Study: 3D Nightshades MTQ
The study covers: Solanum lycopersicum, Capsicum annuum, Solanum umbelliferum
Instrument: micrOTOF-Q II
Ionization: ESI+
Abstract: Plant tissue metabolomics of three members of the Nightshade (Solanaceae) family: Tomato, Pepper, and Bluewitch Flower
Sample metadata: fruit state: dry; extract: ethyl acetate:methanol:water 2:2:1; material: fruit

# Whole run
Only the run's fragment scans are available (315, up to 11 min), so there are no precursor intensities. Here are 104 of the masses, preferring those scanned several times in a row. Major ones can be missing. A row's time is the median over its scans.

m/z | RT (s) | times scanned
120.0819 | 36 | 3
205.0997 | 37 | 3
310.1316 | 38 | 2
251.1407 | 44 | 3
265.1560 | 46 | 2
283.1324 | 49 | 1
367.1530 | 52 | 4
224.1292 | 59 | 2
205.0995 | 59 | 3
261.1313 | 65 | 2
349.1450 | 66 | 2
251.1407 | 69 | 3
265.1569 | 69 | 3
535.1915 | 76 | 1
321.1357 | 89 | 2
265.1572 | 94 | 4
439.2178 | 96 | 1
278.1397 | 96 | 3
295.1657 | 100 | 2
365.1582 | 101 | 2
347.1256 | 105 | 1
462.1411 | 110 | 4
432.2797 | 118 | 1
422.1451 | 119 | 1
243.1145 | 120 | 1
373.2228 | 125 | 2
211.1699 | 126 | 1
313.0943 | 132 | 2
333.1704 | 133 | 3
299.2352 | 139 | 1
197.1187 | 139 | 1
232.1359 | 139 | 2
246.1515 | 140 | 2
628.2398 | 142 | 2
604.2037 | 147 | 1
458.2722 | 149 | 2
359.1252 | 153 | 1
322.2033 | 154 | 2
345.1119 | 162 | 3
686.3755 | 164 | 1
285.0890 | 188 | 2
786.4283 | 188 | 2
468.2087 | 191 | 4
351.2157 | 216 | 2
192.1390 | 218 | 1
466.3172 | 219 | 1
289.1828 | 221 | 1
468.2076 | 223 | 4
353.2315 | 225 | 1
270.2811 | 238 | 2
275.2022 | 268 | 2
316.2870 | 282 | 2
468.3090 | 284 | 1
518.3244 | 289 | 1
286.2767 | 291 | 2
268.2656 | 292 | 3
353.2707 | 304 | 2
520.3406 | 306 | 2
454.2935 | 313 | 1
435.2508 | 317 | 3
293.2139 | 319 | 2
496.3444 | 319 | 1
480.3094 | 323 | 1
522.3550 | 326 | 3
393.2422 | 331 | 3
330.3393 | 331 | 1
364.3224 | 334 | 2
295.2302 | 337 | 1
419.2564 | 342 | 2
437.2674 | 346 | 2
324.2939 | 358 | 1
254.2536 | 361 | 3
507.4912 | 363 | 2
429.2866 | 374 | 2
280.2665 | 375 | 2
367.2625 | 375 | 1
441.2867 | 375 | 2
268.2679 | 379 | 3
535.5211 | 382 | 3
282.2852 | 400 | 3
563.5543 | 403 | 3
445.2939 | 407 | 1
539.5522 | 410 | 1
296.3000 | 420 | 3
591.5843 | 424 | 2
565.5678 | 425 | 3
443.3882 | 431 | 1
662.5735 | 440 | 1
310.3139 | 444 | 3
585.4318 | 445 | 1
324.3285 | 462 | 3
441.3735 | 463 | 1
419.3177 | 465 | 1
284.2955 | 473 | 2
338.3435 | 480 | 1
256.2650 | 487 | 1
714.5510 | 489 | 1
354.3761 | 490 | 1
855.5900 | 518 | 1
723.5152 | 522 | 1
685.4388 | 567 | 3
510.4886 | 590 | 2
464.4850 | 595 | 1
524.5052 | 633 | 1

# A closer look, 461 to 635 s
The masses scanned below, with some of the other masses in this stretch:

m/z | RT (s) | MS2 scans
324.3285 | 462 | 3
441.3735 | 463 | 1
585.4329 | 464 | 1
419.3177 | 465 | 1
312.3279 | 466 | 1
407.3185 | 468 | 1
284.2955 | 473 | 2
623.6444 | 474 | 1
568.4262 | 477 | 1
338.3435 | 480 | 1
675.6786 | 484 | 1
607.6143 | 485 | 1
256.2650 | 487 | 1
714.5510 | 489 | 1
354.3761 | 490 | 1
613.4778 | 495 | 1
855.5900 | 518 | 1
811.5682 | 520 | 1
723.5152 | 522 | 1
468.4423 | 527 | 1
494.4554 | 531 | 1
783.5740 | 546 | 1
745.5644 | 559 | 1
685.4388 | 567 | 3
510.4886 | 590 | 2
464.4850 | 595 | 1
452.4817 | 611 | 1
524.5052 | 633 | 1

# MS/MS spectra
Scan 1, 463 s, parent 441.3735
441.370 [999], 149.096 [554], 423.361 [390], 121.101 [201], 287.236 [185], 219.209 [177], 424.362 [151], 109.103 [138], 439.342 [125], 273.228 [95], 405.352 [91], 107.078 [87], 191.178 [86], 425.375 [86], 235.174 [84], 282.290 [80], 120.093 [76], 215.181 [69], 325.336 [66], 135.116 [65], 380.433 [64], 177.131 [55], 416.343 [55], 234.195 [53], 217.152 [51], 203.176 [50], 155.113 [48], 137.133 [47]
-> Tentative composition C30H49O2+.
Peak formulas, by exact mass: 121.101 C9H13+; 135.116 C10H15+; 137.133 C10H17+; 149.096 C10H13O+; 191.178 C14H23+; 215.181 C16H23+; 219.209 C16H27+; 287.236 C20H31O+; 405.352 C30H45+; 423.361 C30H47O+; 441.370 C30H49O2+ (precursor)

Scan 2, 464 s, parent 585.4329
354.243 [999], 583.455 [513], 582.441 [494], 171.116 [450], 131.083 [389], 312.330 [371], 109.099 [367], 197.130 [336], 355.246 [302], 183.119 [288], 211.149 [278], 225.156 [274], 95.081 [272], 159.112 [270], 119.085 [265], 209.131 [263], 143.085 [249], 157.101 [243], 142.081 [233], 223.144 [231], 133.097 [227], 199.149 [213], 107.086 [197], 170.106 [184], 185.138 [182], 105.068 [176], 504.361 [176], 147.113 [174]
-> Tentative composition C40H57O3+. Much of the strong signal is not assigned to this ion.

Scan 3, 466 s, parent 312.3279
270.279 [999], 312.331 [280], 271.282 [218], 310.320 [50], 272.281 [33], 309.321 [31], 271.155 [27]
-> C20H42NO+; most likely C20H41NO as [M+H]+. No structure assigned.
Peak formulas, by exact mass: 270.279 C17H36NO+
Ranked candidates for C20H41NO [M+H]+: N-propan-2-ylheptadecanamide, CCCCCCCCCCCCCCCCC(=O)NC(C)C 0.27; N-propylheptadecanamide, CCCCCCCCCCCCCCCCC(=O)NCCC 0.04; other 0.69

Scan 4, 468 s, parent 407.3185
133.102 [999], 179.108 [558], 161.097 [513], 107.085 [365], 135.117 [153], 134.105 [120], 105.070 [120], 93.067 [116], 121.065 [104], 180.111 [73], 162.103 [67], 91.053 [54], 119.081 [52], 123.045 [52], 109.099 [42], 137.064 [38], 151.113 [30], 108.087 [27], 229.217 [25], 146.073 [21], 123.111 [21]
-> C25H43O4+; most likely C25H42O4 as [M+H]+. No structure assigned.
Peak formulas, by exact mass: 91.053 C7H7+; 105.070 C8H9+; 107.085 C8H11+; 109.099 C8H13+; 121.065 C8H9O+; 123.045 C7H7O2+; 133.102 C10H13+; 135.117 C10H15+; 161.097 C11H13O+; 179.108 C11H15O2+
Ranked candidates for C25H42O4 [M+H]+: CCCCCCCCCCCCCC(=O)OC1CC(C)(C)C2=CC(=O)OC2(C)C1 (in silico) 0.21; other 0.79

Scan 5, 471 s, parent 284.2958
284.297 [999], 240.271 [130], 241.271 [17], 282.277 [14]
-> Tentative composition C18H38NO+.

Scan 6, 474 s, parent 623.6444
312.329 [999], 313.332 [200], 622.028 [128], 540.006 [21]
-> Tentative composition C40H83N2O2+.
Peak formulas, by exact mass: 312.329 C20H42NO+

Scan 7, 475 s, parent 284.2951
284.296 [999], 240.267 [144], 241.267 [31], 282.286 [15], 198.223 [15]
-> Ion formula C18H38NO+; adduct and structure open.
Peak formulas, by exact mass: 198.223 C13H28N+; 240.267 C16H34N+; 284.296 C18H38NO+ (precursor)

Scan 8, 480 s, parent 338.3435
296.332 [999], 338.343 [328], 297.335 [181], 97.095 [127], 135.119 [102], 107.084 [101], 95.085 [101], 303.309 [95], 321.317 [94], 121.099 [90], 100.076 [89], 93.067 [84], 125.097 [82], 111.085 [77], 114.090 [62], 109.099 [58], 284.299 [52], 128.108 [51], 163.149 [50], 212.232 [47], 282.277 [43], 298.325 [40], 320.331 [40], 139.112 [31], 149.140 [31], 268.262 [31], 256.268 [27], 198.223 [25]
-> A weak lead: FA 22:1 amide, C22H43NO, [M+H]+. A better scan would help confirm this.
Peak formulas, by exact mass: 95.085 C7H11+; 100.076 C5H10NO+; 107.084 C8H11+; 114.090 C6H12NO+; 125.097 C8H13O+; 128.108 C7H14NO+; 163.149 C12H19+; 282.277 C18H36NO+; 296.332 C20H42N+; 320.331 C22H42N+; 321.317 C22H41O+; 338.343 C22H44NO+ (precursor)

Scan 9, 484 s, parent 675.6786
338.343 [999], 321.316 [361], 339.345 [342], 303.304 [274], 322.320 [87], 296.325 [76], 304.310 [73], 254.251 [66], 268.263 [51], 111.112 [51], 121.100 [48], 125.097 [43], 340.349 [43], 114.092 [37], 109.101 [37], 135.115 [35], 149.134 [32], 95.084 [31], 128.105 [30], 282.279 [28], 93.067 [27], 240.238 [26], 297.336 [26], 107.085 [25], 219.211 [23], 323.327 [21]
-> Elutes with scan 8, and the two masses fit one molecule, C22H43NO, as [M+H]+ there and [2M+H]+ here. That would make the ion C44H87N2O2+.
Peak formulas, by exact mass: 121.100 C9H13+; 125.097 C8H13O+; 268.263 C17H34NO+; 303.304 C22H39+; 321.316 C22H41O+; 338.343 C22H44NO+

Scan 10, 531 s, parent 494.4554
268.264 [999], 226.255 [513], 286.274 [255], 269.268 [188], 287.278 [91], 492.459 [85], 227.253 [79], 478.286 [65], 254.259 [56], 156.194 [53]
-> Tentative composition C31H60NO3+.
Peak formulas, by exact mass: 226.255 C15H32N+; 268.264 C17H34NO+; 286.274 C17H36NO2+

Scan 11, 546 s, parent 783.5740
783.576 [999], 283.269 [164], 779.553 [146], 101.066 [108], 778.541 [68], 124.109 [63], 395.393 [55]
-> Tentative composition C44H81NO8P+. What was isolated is the M+1 isotope of that ion.

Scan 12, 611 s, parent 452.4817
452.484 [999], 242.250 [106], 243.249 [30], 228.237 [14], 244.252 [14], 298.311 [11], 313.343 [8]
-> C30H62NO+; most likely C30H61NO as [M+H]+. No structure assigned.
Peak formulas, by exact mass: 242.250 C15H32NO+; 298.311 C19H40NO+; 313.343 C21H45O+; 452.484 C30H62NO+ (precursor)
Ranked candidates for C30H61NO [M+H]+: N-pentadecylpentadecanamide, CCCCCCCCCCCCCCCNC(=O)CCCCCCCCCCCCCC 0.22; N-hexadecyltetradecanamide, CCCCCCCCCCCCCCCCNC(=O)CCCCCCCCCCCCC 0.13; N-tetradecylhexadecanamide, CCCCCCCCCCCCCCCC(=O)NCCCCCCCCCCCCCC 0.03; other 0.62

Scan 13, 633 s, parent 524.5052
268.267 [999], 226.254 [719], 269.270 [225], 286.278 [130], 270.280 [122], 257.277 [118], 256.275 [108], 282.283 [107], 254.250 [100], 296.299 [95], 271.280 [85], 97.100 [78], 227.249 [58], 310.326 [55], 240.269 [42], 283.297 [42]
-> Tentative composition C33H66NO3+. Much of the strong signal is not assigned to this ion.

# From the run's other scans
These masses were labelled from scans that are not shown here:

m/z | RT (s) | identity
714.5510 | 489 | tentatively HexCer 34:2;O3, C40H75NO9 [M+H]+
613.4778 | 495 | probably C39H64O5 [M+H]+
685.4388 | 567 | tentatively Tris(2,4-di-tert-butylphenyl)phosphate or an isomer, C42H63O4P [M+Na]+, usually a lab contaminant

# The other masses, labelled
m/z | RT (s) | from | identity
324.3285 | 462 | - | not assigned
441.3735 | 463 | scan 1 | tentatively C30H49O2+
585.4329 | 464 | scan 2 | tentatively C40H57O3+ (the spectrum may be mixed)
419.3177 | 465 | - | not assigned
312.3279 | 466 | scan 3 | probably C20H41NO [M+H]+
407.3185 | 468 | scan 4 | probably C25H42O4 [M+H]+
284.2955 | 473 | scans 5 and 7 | tentatively C18H38NO+
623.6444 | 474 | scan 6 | tentatively C40H83N2O2+
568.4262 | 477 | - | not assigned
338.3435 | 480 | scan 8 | tentatively FA 22:1 amide, C22H43NO [M+H]+, usually a lab contaminant
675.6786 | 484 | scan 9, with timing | probably [2M+H]+ of the molecule that gives 338.3435 (tentatively FA 22:1 amide), usually a lab contaminant
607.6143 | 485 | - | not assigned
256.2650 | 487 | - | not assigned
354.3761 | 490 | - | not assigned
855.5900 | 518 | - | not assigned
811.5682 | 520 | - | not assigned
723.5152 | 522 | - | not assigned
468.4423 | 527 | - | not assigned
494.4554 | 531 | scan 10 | tentatively C31H60NO3+
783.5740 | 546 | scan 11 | perhaps an isotope peak of C44H81NO8P+
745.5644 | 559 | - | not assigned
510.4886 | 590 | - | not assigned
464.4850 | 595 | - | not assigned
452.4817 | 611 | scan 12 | probably C30H61NO [M+H]+
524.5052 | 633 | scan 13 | tentatively C33H66NO3+ (the spectrum may be mixed)

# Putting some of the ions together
- At 480 s, 2 masses probably come from one molecule, tentatively FA 22:1 amide (C22H43NO), usually a lab contaminant: 338.3435 [M+H]+ and 675.6786 [2M+H]+.